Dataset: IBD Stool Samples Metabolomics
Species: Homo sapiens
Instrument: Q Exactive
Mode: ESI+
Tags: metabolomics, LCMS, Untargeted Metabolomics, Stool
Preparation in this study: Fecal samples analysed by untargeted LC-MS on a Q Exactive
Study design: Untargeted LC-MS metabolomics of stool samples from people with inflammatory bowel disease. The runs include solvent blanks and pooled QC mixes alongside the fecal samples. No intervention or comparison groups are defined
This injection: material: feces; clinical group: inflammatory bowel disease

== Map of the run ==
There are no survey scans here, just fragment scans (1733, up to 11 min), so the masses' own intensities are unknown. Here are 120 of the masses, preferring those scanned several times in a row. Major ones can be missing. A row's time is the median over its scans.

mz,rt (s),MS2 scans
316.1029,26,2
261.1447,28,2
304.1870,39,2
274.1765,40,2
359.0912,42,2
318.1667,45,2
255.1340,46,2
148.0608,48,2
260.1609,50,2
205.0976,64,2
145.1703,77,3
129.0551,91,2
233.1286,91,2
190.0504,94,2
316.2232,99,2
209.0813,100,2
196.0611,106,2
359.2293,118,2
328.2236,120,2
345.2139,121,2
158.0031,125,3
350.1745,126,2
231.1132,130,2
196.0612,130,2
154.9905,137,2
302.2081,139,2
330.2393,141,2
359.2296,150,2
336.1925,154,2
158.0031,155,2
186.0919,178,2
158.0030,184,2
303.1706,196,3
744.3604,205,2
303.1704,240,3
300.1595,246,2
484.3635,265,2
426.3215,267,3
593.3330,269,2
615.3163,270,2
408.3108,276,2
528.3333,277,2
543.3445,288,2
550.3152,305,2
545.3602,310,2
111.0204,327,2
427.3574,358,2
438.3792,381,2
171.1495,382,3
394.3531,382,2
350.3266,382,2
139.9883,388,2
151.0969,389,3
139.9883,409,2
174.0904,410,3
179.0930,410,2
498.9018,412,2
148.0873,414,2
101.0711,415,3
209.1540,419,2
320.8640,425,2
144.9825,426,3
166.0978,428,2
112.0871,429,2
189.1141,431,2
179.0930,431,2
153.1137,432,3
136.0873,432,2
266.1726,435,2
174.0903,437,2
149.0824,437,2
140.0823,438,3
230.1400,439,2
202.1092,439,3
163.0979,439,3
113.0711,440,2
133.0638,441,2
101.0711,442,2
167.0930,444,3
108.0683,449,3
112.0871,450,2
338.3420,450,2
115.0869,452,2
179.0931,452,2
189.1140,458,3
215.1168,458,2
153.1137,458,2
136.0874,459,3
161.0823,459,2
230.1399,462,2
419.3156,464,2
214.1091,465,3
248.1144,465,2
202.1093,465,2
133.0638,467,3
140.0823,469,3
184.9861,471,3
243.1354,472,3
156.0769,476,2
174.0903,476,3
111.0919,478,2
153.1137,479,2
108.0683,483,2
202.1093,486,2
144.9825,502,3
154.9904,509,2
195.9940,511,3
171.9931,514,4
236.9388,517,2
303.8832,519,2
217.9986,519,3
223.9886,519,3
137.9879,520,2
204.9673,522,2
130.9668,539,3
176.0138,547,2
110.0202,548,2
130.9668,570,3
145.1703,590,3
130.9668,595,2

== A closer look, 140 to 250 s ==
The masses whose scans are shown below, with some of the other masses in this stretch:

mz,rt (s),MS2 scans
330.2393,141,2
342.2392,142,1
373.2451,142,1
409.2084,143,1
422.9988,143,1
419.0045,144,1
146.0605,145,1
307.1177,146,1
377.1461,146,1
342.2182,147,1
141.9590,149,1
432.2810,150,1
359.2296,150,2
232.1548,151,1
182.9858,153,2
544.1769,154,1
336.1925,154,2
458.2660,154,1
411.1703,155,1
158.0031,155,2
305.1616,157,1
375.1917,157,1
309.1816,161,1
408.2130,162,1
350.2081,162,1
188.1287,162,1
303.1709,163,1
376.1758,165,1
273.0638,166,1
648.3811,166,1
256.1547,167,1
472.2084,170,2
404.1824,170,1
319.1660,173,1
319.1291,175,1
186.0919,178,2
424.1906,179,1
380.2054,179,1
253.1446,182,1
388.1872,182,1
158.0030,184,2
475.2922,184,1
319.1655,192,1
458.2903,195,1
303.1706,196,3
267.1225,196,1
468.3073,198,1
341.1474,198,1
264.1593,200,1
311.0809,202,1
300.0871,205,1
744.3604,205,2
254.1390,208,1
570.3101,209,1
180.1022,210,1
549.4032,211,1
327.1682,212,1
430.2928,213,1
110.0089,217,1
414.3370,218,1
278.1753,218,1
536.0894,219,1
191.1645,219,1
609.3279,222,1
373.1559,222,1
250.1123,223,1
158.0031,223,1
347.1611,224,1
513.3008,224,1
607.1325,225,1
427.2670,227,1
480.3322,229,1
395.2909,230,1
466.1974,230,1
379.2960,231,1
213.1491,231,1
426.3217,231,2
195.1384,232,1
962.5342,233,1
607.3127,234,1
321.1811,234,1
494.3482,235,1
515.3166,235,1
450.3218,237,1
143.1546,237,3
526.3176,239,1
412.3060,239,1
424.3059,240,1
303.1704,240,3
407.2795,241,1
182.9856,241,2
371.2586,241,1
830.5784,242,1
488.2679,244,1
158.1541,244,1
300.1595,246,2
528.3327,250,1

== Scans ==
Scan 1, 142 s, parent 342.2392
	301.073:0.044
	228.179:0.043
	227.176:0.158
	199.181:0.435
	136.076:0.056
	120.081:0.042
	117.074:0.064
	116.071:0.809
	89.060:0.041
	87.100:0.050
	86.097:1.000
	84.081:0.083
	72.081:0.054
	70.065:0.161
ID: [M+H]+ of C17H31N3O4; a weak lead is Ile-Ile-Pro, CCC(C)C(N)C(=O)NC(C(=O)N1CCCC1C(=O)O)C(C)CC or something close to it. (p = 0.52). Class: Carboxylic acids and derivatives.
Candidates for C17H31N3O4 [M+H]+, with the chance of each:
- 25% Ile-Ile-Pro, CCC(C)C(N)C(=O)NC(C(=O)N1CCCC1C(=O)O)C(C)CC
- 8% Ile-Leu-Pro, CCC(C)C(N)C(=O)NC(CC(C)C)C(=O)N1CCCC1C(=O)O
- 5% Leu-Ile-Pro, CCC(C)C(NC(=O)C(N)CC(C)C)C(=O)N1CCCC1C(=O)O
- 5% Leu-Leu-Pro, CC(C)CC(N)C(=O)NC(CC(C)C)C(=O)N1CCCC1C(=O)O
- 57% none of these
Peak formulas, by exact mass:
- 70.065: C4H8N+
- 72.081: C4H10N+
- 84.081: C5H10N+
- 86.097: C5H12N+
- 116.071: C5H10NO2+
- 120.081: C8H10N+
- 136.076: C8H10NO+
- 199.181: C11H23N2O+ loss of C6H9NO3
- 227.176: C12H23N2O2+ loss of C5H9NO2

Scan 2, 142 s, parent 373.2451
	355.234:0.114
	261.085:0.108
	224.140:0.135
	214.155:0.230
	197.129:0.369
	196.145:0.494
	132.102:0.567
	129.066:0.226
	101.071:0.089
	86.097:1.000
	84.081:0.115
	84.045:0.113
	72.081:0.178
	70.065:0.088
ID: Likely formula C17H32N4O5 ([M+H]+, ion C17H33N4O5+). (p = 0.97).
Candidates for C17H32N4O5 [M+H]+, with the chance of each:
- 8% Gln-Ile-Leu, CCC(C)C(NC(=O)C(N)CCC(N)=O)C(=O)NC(CC(C)C)C(=O)O
- 5% Gln-Leu-Ile, CCC(C)C(NC(=O)C(CC(C)C)NC(=O)C(N)CCC(N)=O)C(=O)O
- 5% Gln-Leu-Leu, CC(C)CC(NC(=O)C(CC(C)C)NC(=O)C(N)CCC(N)=O)C(=O)O
- 82% none of these
Peak formulas, by exact mass:
- 70.065: C4H8N+
- 72.081: C4H10N+
- 84.045: C4H6NO+
- 84.081: C5H10N+
- 86.097: C5H12N+
- 101.071: C4H9N2O+
- 129.066: C5H9N2O2+
- 132.102: C6H14NO2+
- 196.145: C10H18N3O+ loss of C7H15NO4
- 197.129: C10H17N2O2+ loss of C7H16N2O3
- 214.155: C10H20N3O2+ loss of C7H13NO3
- 224.140: C11H18N3O2+ loss of C6H15NO3
- 355.234: C17H31N4O4+ loss of H2O

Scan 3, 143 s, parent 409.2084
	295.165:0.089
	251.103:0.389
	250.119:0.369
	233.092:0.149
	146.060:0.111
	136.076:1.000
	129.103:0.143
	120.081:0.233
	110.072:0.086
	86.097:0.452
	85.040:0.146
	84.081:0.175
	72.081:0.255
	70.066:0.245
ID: Likely formula C19H28N4O6 ([M+H]+, ion C19H29N4O6+). (p = 0.97). Class: Polypeptides.
Candidates for C19H28N4O6 [M+H]+, with the chance of each:
- 10% Asn-Tyr-Ile, CCC(C)C(NC(=O)C(Cc1ccc(O)cc1)NC(=O)C(N)CC(N)=O)C(=O)O
- 7% Asn-Tyr-Leu, CC(C)CC(NC(=O)C(Cc1ccc(O)cc1)NC(=O)C(N)CC(N)=O)C(=O)O
- 83% none of these
Peak formulas, by exact mass:
- 70.066: C4H8N+
- 72.081: C4H10N+
- 84.081: C5H10N+
- 85.040: C3H5N2O+
- 86.097: C5H12N+
- 110.072: C5H8N3+
- 120.081: C8H10N+
- 129.103: C6H13N2O+
- 136.076: C8H10NO+
- 146.060: C9H8NO+
- 233.092: C12H13N2O3+ loss of C7H16N2O3
- 250.119: C12H16N3O3+ loss of C7H13NO3
- 251.103: C12H15N2O4+ loss of C7H14N2O2
- 295.165: C15H23N2O4+ loss of C4H6N2O2

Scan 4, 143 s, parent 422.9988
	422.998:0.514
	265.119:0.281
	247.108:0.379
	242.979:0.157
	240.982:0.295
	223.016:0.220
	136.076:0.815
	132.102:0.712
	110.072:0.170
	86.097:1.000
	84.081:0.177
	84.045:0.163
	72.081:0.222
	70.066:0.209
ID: Small ions: 136.076 C8H10NO+, 132.102 C6H14NO2+, 110.072 C5H8N3+, 86.097 C5H12N+, 84.081 C5H10N+, 84.045 C4H6NO+, 72.081 C4H10N+, 70.066 C4H8N+. Tentative formulas, best first: C15H17BrN2NaO4S+, score 0.09.

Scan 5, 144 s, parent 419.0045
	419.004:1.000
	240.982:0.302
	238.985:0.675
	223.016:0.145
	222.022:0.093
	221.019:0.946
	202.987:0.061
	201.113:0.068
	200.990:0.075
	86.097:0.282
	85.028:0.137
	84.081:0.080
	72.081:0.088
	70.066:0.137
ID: Small ions: 86.097 C5H12N+, 85.028 C4H5O2+, 84.081 C5H10N+, 72.081 C4H10N+, 70.066 C4H8N+.

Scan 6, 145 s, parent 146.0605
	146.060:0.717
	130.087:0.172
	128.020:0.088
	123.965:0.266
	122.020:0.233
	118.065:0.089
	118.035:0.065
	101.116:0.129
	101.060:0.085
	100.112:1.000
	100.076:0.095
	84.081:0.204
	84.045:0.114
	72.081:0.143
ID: Best ion formula, uncertain: C9H8NO+. A better scan would help confirm this. Much of the strong signal is not assigned to this ion.

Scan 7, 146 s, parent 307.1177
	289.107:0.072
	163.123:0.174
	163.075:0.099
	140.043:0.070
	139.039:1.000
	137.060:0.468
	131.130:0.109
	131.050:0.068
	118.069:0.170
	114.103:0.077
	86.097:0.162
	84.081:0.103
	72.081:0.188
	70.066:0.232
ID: Small ions: 139.039 C7H7O3+, 137.060 C8H9O2+, 131.130 C5H15N4+, 114.103 C5H12N3+, 86.097 C5H12N+, 84.081 C5H10N+, 72.081 C4H10N+, 70.066 C4H8N+.

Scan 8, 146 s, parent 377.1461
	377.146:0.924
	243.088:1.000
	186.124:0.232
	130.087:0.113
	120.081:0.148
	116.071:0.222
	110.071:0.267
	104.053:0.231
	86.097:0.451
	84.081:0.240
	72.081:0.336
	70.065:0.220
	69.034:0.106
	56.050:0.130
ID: [M+H]+ of C17H20N4O6; best candidate, uncertain: Riboflavin, Cc1cc2nc3c(=O)[nH]c(=O)nc-3n(CC(O)C(O)C(O)CO)c2cc1C. (p = 0.68). Class: Pteridines and derivatives.
Candidates for C17H20N4O6 [M+H]+, with the chance of each:
- 68% Riboflavin, Cc1cc2nc3c(=O)[nH]c(=O)nc-3n(CC(O)C(O)C(O)CO)c2cc1C
- 6% Cc1cccc2c1nc1c(=O)n(C)c(=O)nc-1n2CC(O)C(O)C(O)CO
- 6% Cc1cc2nc3[nH]c(=O)n(CC(O)C(O)C(O)CO)c(=O)c3nc2cc1C
- 6% Cc1cc2nc(-c3nnco3)c(=O)n(CC(O)C(O)C(O)CO)c2cc1C
- 14% none of these
Peak formulas, by exact mass:
- 56.050: C3H6N+
- 69.034: C4H5O+
- 70.065: C4H8N+
- 72.081: C4H10N+
- 84.081: C5H10N+
- 86.097: C5H12N+
- 110.071: C5H8N3+
- 116.071: C5H10NO2+
- 120.081: C8H10N+
- 130.087: C6H12NO2+
- 186.124: C8H16N3O2+ loss of C9H5NO4
- 243.088: C12H11N4O2+ loss of C5H10O4
- 377.146: precursor

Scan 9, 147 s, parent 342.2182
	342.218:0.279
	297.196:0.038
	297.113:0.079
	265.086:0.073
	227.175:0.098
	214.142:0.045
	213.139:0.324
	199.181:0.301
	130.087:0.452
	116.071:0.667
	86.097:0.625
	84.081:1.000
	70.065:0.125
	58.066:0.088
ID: Best ion formula, uncertain: C20H28N3O2+. Another ion of the same compound would help confirm this. (p = 0.56).
Peak formulas, by exact mass:
- 58.066: C3H8N+
- 70.065: C4H8N+
- 84.081: C5H10N+
- 86.097: C5H12N+
- 116.071: C5H10NO2+
- 130.087: C6H12NO2+
- 199.181: C11H23N2O+ loss of C9H5NO
- 213.139: C14H17N2+ loss of C6H11NO2
- 227.175: C12H23N2O2+ loss of C8H5N
- 342.218: precursor

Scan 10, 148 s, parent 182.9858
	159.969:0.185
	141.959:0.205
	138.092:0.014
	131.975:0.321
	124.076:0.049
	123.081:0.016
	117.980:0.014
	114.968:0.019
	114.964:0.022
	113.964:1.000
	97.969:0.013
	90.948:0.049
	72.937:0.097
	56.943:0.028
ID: Reads as inorganic or metal-containing ion. (p = 0.80)

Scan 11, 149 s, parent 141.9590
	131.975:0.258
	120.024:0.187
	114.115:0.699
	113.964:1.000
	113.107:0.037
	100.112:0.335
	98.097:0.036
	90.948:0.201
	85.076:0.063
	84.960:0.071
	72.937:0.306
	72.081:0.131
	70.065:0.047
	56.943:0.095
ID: Reads as inorganic or metal-containing ion. (p = 0.80)

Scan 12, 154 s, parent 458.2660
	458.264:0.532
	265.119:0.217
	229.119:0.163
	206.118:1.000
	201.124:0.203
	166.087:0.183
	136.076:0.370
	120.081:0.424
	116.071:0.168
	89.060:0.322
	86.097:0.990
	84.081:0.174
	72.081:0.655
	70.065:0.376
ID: Likely formula C25H35N3O5 ([M+H]+, ion C25H36N3O5+). A better scan would help confirm this. (p = 0.72).
Peak formulas, by exact mass:
- 70.065: C4H8N+
- 72.081: C4H10N+
- 84.081: C5H10N+
- 86.097: C5H12N+
- 116.071: C5H10NO2+
- 120.081: C8H10N+
- 136.076: C8H10NO+
- 166.087: C9H12NO2+
- 201.124: C9H17N2O3+
- 206.118: C12H16NO2+
- 229.119: C10H17N2O4+
- 265.119: C13H17N2O4+ loss of C12H19NO
- 458.264: precursor

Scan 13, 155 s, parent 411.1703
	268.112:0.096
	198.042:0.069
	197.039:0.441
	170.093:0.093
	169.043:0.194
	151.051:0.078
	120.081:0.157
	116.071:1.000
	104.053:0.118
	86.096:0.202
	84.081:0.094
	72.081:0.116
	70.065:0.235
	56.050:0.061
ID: Small ions: 170.093 C7H12N3O2+, 120.081 C8H10N+, 116.071 C5H10NO2+, 86.096 C5H12N+, 84.081 C5H10N+, 72.081 C4H10N+, 70.065 C4H8N+, 56.050 C3H6N+. Tentative formulas, best first: C18H27N4O5S+, score 0.28.

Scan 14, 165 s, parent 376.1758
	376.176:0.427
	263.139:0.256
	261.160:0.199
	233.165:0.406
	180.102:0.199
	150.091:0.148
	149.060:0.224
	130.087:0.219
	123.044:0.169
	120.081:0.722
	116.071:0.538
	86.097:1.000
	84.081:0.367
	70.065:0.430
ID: Best ion formula, uncertain: C20H26NO6+. (p = 0.80).
Peak formulas, by exact mass:
- 70.065: C4H8N+
- 84.081: C5H10N+
- 86.097: C5H12N+
- 116.071: C5H10NO2+
- 120.081: C8H10N+
- 123.044: C7H7O2+
- 130.087: C6H12NO2+
- 149.060: C9H9O2+
- 150.091: C9H12NO+
- 180.102: C10H14NO2+ loss of C10H12O4
- 376.176: precursor

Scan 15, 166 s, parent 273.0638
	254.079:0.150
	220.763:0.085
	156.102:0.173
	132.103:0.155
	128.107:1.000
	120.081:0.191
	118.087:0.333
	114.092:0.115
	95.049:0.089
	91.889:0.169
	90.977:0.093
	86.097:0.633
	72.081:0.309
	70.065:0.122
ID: Ion formula C12H14KN2O3+; adduct and structure open. Another ion of the same compound would help confirm this.

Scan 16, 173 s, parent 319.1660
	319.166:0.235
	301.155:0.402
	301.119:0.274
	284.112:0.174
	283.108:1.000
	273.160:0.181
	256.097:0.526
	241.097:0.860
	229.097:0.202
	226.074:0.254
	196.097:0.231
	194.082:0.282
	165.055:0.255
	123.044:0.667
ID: Likely formula C17H22N2O4 ([M+H]+, ion C17H23N2O4+). A better scan would help confirm this. (p = 0.78).
Candidates for C17H22N2O4 [M+H]+, with the chance of each:
- 12% CCc1c(Cc2[nH]c(C(=O)O)c(C)c2CC)[nH]c(C(=O)O)c1C
- 88% none of these
Peak formulas, by exact mass:
- 123.044: C7H7O2+ loss of C10H16N2O2
- 165.055: C9H9O3+ loss of C8H14N2O
- 194.082: C10H12NO3+ loss of C7H11NO
- 196.097: C10H14NO3+ loss of C7H9NO
- 229.097: C13H13N2O2+ loss of C4H10O2
- 241.097: C14H13N2O2+
- 256.097: C15H14NO3+
- 273.160: C16H21N2O2+ loss of CH2O2
- 301.155: C17H21N2O3+ loss of H2O
- 319.166: precursor

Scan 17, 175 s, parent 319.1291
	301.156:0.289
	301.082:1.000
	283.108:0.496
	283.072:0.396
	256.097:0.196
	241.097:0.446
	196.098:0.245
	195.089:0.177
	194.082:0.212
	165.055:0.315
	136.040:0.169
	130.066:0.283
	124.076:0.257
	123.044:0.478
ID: Best ion formula, uncertain: C16H19N2O5+. (p = 0.53).
Peak formulas, by exact mass:
- 123.044: C7H7O2+ loss of C9H12N2O3
- 124.076: C7H10NO+ loss of C9H9NO4
- 130.066: C9H8N+ loss of C7H11NO5
- 136.040: C7H6NO2+ loss of C9H13NO3
- 165.055: C9H9O3+ loss of C7H10N2O2
- 194.082: C10H12NO3+ loss of C6H7NO2
- 195.089: C10H13NO3+•
- 196.098: C10H14NO3+ loss of C6H5NO2
- 241.097: C14H13N2O2+ loss of C2H6O3
- 256.097: C15H14NO3+ loss of CH5NO2
- 283.108: C16H15N2O3+ loss of 2 H2O

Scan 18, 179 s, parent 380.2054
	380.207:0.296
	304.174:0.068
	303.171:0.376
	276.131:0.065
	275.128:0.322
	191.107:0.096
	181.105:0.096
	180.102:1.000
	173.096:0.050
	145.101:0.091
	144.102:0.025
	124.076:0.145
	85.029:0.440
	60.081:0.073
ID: Small ions: 145.101 C11H13+, 124.076 C7H10NO+, 85.029 C4H5O2+, 60.081 C3H10N+.

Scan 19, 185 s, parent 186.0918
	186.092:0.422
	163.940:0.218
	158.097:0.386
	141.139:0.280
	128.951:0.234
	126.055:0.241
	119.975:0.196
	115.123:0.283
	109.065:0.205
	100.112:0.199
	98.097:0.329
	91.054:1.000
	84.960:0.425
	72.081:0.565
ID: Ion formula C12H12NO+; adduct and structure open. May be an in-source fragment.

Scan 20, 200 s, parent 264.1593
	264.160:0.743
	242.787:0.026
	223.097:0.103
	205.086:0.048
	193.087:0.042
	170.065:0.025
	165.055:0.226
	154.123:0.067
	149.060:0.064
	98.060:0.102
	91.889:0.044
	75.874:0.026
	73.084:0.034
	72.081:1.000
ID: Likely formula C15H21NO3 ([M+H]+, ion C15H22NO3+). (p = 0.90).
Candidates for C15H21NO3 [M+H]+, with the chance of each:
- 19% 5-(3,4-dihydroxyphenyl)-1-pyrrolidin-1-ylpentan-1-one, O=C(CCCCc1ccc(O)c(O)c1)N1CCCC1 (in silico)
- 81% none of these
Peak formulas, by exact mass:
- 72.081: C4H10N+ loss of C11H12O3
- 98.060: C5H8NO+ loss of C10H14O2
- 149.060: C9H9O2+ loss of C6H13NO
- 154.123: C9H16NO+ loss of C6H6O2
- 165.055: C9H9O3+ loss of C6H13N
- 193.087: C11H13O3+ loss of C4H9N
- 205.086: C12H13O3+ loss of C3H9N
- 264.160: precursor

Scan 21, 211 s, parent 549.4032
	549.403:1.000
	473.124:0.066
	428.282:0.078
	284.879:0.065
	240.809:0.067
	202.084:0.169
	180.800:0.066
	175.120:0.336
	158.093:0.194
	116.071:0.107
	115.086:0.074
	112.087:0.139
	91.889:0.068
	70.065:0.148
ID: Likely Arg-DCA, CC(CCC(=O)NC(CCCNC(=N)N)C(=O)O)C1CCC2C3CCC4CC(O)CCC4(C)C3CC(O)C12C or a close isomer (C30H52N4O5, [M+H]+). A better scan would help confirm this. (p = 0.78).
Peak formulas, by exact mass:
- 70.065: C4H8N+
- 112.087: C5H10N3+
- 115.086: C5H11N2O+
- 116.071: C5H10NO2+
- 158.093: C6H12N3O2+
- 175.120: C6H15N4O2+
- 549.403: precursor

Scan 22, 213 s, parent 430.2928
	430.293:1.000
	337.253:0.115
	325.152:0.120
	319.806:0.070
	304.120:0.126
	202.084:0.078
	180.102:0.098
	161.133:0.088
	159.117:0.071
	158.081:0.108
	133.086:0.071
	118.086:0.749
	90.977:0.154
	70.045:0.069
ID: Likely formula C24H41NO4 ([M+Na]+, ion C24H41NNaO4+). (p = 0.84). Class: Steroids and steroid derivatives. Another ion of the same compound would help confirm this.
Peak formulas, by exact mass:
- 118.086: C5H12NO2+
- 158.081: C7H12NO3+
- 159.117: C12H15+
- 161.133: C12H17+
- 180.102: C10H14NO2+
- 202.084: C10H13NNaO2+
- 337.253: C24H33O+
- 430.293: precursor

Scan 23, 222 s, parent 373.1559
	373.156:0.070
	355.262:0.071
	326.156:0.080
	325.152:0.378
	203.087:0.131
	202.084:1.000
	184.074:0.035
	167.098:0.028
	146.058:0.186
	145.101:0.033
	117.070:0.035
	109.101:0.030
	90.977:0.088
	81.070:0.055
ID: Precursor loses CH4S to 325.152. Small ions: 81.070 C6H9+.

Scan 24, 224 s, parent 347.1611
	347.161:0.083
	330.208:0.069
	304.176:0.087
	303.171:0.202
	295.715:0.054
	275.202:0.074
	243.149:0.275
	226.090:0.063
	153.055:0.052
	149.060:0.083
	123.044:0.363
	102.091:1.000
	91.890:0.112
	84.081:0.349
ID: Precursor loses CO2 to 303.171. Small ions: 153.055 C8H9O3+, 123.044 C7H7O2+, 102.091 C5H12NO+, 84.081 C5H10N+. Tentative formulas, best first: C18H23N2O5+, score 0.31.

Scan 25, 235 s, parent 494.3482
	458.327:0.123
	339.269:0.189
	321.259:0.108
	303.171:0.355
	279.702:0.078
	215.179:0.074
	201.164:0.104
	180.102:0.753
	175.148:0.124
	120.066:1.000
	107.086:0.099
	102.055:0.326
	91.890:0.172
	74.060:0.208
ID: [M+H]+ of C28H47NO6; a weak lead is Thr-UDCA, CC(O)C(NC(=O)CCC(C)C1CCC2C3C(O)CC4CC(O)CCC4(C)C3CCC12C)C(=O)O or something close to it. (p = 0.56). Class: Steroids and steroid derivatives.
Candidates for C28H47NO6 [M+H]+, with the chance of each:
- 5% Thr-DCA, CC(O)C(NC(=O)CCC(C)C1CCC2C3CCC4CC(O)CCC4(C)C3CC(O)C12C)C(=O)O
- 5% Thr-UDCA, CC(O)C(NC(=O)CCC(C)C1CCC2C3C(O)CC4CC(O)CCC4(C)C3CCC12C)C(=O)O
- 4% CC(CCC(=O)NC(CCO)C(=O)O)C1CCC2C3C(O)CC4CC(O)CCC4(C)C3CCC12C (in silico)
- 4% CC(CCC(=O)NC(CCO)C(=O)O)C1CCC2C3CCC4CC(O)CCC4(C)C3CC(O)C12C (in silico)
- 82% none of these
Peak formulas, by exact mass:
- 74.060: C3H8NO+
- 102.055: C4H8NO2+
- 107.086: C8H11+
- 120.066: C4H10NO3+
- 175.148: C13H19+
- 180.102: C10H14NO2+
- 201.164: C15H21+
- 215.179: C16H23+
- 458.327: C28H44NO4+ loss of 2 H2O

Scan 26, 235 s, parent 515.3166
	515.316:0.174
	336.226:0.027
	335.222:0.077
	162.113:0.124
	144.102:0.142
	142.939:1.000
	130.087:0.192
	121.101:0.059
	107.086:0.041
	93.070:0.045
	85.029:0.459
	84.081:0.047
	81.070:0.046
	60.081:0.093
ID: Small ions: 162.113 C7H16NO3+, 144.102 C7H14NO2+, 130.087 C6H12NO2+, 121.101 C9H13+, 85.029 C4H5O2+, 60.081 C3H10N+.

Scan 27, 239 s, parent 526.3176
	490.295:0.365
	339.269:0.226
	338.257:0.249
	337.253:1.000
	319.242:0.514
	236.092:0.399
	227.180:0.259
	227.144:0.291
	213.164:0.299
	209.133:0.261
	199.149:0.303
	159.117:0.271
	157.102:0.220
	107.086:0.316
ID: Best ion formula, uncertain: C31H44NO6+. (p = 0.80).
Peak formulas, by exact mass:
- 107.086: C8H11+
- 157.102: C12H13+
- 159.117: C12H15+
- 199.149: C15H19+
- 209.133: C16H17+
- 213.164: C16H21+
- 227.144: C16H19O+
- 227.180: C17H23+
- 236.092: C12H14NO4+
- 319.242: C24H31+
- 337.253: C24H33O+ loss of C7H11NO5
- 339.269: C24H35O+ loss of C7H9NO5
- 490.295: C31H40NO4+ loss of 2 H2O

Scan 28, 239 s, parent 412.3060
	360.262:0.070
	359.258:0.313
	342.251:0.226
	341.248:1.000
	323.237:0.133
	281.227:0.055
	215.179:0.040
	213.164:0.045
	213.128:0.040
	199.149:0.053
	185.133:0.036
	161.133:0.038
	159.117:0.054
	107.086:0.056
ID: [M+NH4]+ of C23H38O5; best candidate, uncertain: Norcholic acid, CC(CC(=O)O)C1CCC2C3C(O)CC4CC(O)CCC4(C)C3CC(O)C12C. (p = 0.53). Class: Steroids and steroid derivatives.
Candidates for C23H38O5 [M+NH4]+, with the chance of each:
- 53% Norcholic acid, CC(CC(=O)O)C1CCC2C3C(O)CC4CC(O)CCC4(C)C3CC(O)C12C
- 8% CC(CCC(=O)O)C1CCC2C1C(O)CC1C2C(O)CC2CC(O)CCC21C
- 5% CC(CCC(=O)O)C1CCC2C3C(O)CC4CC(O)CCC4C3CC(O)C12C
- 4% Noravicholic acid, CC(CC(=O)O)C1C(O)CC2C3C(O)CC4CC(O)CCC4(C)C3CCC21C
- 4% CC(CCC(=O)O)C1C(O)CC2C1CCC1C2C(O)CC2CC(O)CCC21C
- 26% none of these
Peak formulas, by exact mass:
- 107.086: C8H11+
- 159.117: C12H15+
- 199.149: C15H19+
- 213.164: C16H21+
- 281.227: C21H29+
- 323.237: C23H31O+
- 341.248: C23H33O2+
- 359.258: C23H35O3+ loss of 2 H2O + NH3

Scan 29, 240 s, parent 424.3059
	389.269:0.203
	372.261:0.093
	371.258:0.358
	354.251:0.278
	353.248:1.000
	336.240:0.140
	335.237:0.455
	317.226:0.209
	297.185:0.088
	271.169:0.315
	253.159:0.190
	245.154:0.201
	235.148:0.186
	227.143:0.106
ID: [M+NH4]+ of C24H38O5; best candidate, uncertain: 7-Ketodeoxycholic acid, CC(CCC(=O)O)C1CCC2C3C(=O)CC4CC(O)CCC4(C)C3CC(O)C12C. (p = 0.67). Class: Steroids and steroid derivatives.
Candidates for C24H38O5 [M+NH4]+, with the chance of each:
- 67% 7-Ketodeoxycholic acid, CC(CCC(=O)O)C1CCC2C3C(=O)CC4CC(O)CCC4(C)C3CC(O)C12C
- 33% none of these
Peak formulas, by exact mass:
- 227.143: C16H19O+
- 335.237: C24H31O+
- 353.248: C24H33O2+
- 371.258: C24H35O3+ loss of 2 H2O + NH3
- 389.269: C24H37O4+ loss of H2O + NH3

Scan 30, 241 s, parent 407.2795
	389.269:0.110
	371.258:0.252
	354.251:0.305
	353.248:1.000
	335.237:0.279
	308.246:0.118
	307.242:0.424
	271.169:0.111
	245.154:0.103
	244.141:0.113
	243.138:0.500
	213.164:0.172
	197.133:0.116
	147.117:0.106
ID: Appears at about the same time as scan 29, and together they fit one molecule, C24H38O5, as [M+NH4]+ there and [M+H]+ here. From this scan alone: [M+H]+ of 3-alpha-7-beta-12-keto (C24H38O5); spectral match. CC(CCC(=O)O)C1CCC2C3C(O)CC4CC(O)CCC4(C)C3CC(=O)C12C. Class: Lipids and lipid-like molecules > Steroids and steroid derivatives.
Peak formulas, by exact mass:
- 147.117: C11H15+
- 197.133: C15H17+
- 213.164: C16H21+ loss of C8H18O5
- 245.154: C16H21O2+ loss of C8H18O3
- 307.242: C23H31+
- 335.237: C24H31O+
- 353.248: C24H33O2+ loss of 3 H2O
- 371.258: C24H35O3+ loss of 2 H2O
- 389.269: C24H37O4+ loss of H2O

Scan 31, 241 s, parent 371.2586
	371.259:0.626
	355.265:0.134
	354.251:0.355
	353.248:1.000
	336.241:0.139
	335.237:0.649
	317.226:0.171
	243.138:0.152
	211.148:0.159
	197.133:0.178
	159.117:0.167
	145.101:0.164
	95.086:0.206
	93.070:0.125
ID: Comes out with scan 30, and the two masses fit one molecule, C24H38O5, as [M+H]+ there and [M+H-2H2O]+ here. That would make the ion C24H35O3+.
Candidates for C24H38O5 [M+H-2H2O]+, with the chance of each:
- 12% CC(CCC(=O)O)C1CCC2C3C(=CC(O)C12C)C1(C)CCC(O)CC1CC3O
- 10% CC(CCC(=O)O)C1CCC2C3C(=O)C(O)C4CC(O)CCC4(C)C3CCC12C
- 3% CC(CCC(=O)O)C1CCC2C3C(O)C=C4CC(O)CCC4(C)C3C(O)CC12C
- 75% none of these
Peak formulas, by exact mass:
- 93.070: C7H9+
- 95.086: C7H11+
- 145.101: C11H13+
- 159.117: C12H15+
- 197.133: C15H17+ loss of C9H18O3
- 211.148: C16H19+ loss of C8H16O3
- 243.138: C16H19O2+ loss of C8H16O
- 317.226: C24H29+ loss of 3 H2O
- 335.237: C24H31O+ loss of 2 H2O
- 353.248: C24H33O2+ loss of H2O
- 371.259: precursor

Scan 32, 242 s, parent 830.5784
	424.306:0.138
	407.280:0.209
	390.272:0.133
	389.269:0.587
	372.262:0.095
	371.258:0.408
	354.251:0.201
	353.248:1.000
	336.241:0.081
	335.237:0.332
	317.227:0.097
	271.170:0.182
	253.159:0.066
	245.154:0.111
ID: Appears at about the same time as scan 30, and together they fit one molecule, C24H38O5, as [M+H]+ there and [2M+NH4]+ here. [2M+NH4]+ of C24H38O5; best candidate, uncertain: 3-alpha-7-beta-12-keto, CC(CCC(=O)O)C1CCC2C3C(O)CC4CC(O)CCC4(C)C3CC(=O)C12C. (p = 0.55). Class: Steroids and steroid derivatives. Another ion of the same compound would help confirm this.
Peak formulas, by exact mass:
- 245.154: C16H21O2+
- 253.159: C18H21O+
- 271.170: C18H23O2+
- 317.227: C24H29+
- 335.237: C24H31O+
- 353.248: C24H33O2+
- 371.258: C24H35O3+
- 389.269: C24H37O4+
- 407.280: C24H39O5+
- 424.306: C24H42NO5+

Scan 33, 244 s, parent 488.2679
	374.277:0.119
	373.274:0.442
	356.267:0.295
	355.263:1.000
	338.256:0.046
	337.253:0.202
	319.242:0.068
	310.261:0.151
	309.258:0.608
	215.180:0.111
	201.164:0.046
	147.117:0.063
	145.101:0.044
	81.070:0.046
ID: Likely formula C24H38O7S ([M+NH4]+, ion C24H42NO7S+).

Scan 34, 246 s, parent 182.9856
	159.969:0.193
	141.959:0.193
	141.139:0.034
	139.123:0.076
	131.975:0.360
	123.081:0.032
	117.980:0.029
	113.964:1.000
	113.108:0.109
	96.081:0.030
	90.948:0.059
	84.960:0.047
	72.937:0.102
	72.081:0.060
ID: Reads as inorganic or metal-containing ion. (p = 0.80)

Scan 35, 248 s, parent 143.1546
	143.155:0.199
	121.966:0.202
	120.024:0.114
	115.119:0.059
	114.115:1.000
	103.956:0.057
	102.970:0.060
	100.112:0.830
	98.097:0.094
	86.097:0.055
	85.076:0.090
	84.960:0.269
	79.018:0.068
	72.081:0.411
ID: Likely formula C8H18N2 ([M+H]+, ion C8H19N2+). (p = 0.74).
Peak formulas, by exact mass:
- 72.081: C4H10N+ loss of C4H9N
- 85.076: C4H9N2+ loss of C4H10
- 86.097: C5H12N+ loss of C3H7N
- 98.097: C6H12N+ loss of C2H7N
- 100.112: C6H14N+ loss of C2H5N
- 143.155: precursor

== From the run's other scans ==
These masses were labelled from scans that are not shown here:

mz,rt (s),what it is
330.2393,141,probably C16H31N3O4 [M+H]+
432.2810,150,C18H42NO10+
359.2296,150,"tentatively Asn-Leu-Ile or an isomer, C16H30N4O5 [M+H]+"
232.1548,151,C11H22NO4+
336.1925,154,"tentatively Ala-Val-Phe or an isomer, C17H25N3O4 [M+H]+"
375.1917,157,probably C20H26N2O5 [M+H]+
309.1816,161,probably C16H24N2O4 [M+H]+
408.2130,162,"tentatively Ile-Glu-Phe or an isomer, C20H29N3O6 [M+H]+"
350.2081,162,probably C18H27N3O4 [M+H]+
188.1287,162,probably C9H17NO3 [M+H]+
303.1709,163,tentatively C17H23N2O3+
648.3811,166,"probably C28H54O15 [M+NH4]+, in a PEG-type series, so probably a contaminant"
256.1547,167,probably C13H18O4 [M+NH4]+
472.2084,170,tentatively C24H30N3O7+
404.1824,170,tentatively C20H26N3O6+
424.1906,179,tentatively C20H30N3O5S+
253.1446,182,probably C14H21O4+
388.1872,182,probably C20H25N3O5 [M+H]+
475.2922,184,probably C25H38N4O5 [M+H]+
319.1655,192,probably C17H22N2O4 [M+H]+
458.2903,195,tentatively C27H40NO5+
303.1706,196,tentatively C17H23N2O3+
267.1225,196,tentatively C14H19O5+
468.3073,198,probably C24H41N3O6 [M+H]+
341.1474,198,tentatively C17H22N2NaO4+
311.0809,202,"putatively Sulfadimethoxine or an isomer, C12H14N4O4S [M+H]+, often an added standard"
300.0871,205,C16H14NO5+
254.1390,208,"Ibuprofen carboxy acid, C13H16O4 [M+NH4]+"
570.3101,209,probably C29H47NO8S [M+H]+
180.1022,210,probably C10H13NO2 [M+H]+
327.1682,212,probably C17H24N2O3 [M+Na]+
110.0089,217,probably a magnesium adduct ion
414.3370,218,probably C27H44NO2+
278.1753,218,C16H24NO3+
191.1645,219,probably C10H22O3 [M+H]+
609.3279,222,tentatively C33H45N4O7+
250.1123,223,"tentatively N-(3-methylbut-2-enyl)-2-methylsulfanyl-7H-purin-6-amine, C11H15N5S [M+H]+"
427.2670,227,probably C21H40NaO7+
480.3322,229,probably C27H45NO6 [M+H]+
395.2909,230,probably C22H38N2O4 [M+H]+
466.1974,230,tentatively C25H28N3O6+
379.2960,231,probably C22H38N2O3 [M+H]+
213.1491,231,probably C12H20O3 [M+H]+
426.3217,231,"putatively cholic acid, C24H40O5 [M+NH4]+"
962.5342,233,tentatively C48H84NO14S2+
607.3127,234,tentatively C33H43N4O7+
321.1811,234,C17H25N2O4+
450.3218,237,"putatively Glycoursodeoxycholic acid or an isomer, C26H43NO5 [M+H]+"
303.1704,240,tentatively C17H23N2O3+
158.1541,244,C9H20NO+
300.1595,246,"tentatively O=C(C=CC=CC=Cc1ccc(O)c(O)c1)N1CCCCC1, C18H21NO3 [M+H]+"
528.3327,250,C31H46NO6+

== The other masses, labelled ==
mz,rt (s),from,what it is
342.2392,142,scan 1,"tentatively Ile-Ile-Pro or an isomer, C17H31N3O4 [M+H]+"
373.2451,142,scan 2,probably C17H32N4O5 [M+H]+
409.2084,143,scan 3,probably C19H28N4O6 [M+H]+
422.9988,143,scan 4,unlabelled
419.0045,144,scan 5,unlabelled
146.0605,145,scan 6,tentatively C9H8NO+ (the spectrum may be mixed)
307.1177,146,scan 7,unlabelled
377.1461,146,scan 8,"tentatively Riboflavin, C17H20N4O6 [M+H]+"
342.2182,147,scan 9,tentatively C20H28N3O2+
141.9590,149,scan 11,probably an inorganic or metal-containing ion
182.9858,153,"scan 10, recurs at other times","probably an inorganic or metal-containing ion (perhaps background, or a peak's tail)"
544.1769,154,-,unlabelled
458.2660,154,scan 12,probably C25H35N3O5 [M+H]+
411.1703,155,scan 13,unlabelled
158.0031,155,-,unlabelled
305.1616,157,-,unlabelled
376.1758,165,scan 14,tentatively C20H26NO6+
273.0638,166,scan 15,probably C12H14KN2O3+
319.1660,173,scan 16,probably C17H22N2O4 [M+H]+
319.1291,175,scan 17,tentatively C16H19N2O5+
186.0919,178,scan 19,probably C12H12NO+
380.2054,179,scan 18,unlabelled
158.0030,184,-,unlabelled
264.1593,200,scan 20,probably C15H21NO3 [M+H]+
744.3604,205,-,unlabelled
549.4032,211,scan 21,"likely Arg-DCA or an isomer, C30H52N4O5 [M+H]+"
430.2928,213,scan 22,probably C24H41NO4 [M+Na]+
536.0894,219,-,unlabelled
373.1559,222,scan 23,unlabelled
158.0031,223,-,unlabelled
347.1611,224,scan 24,unlabelled
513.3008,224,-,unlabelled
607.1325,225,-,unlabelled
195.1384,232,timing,probably [M+H-H2O]+ of the molecule that gives 213.1491 (C12H20O3)
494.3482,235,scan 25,"tentatively Thr-UDCA or an isomer, C28H47NO6 [M+H]+"
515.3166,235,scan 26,unlabelled
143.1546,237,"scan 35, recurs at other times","probably C8H18N2 [M+H]+ (perhaps background, or a peak's tail)"
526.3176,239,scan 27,tentatively C31H44NO6+
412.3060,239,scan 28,"tentatively Norcholic acid, C23H38O5 [M+NH4]+"
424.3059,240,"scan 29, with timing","tentatively 7-Ketodeoxycholic acid, C24H38O5 [M+NH4]+, though it may just be [M+NH4]+ of the molecule that gives 407.2795 (putatively 3-alpha-7-beta-12-keto)"
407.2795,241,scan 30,"putatively 3-alpha-7-beta-12-keto, C24H38O5 [M+H]+"
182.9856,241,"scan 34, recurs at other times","probably an inorganic or metal-containing ion (perhaps background, or a peak's tail)"
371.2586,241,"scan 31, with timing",probably [M+H-2H2O]+ of the molecule that gives 407.2795 (putatively 3-alpha-7-beta-12-keto)
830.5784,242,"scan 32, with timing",probably [2M+NH4]+ of the molecule that gives 407.2795 (putatively 3-alpha-7-beta-12-keto)
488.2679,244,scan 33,probably C24H38O7S [M+NH4]+

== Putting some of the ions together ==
- At 231 s, 2 masses probably come from one molecule, C12H20O3: 213.1491 [M+H]+ and 195.1384 [M+H-H2O]+.
- At 241 s, 3 masses probably come from one molecule, putatively 3-alpha-7-beta-12-keto (C24H38O5): 407.2795 [M+H]+, 371.2586 [M+H-2H2O]+ and 830.5784 [2M+NH4]+.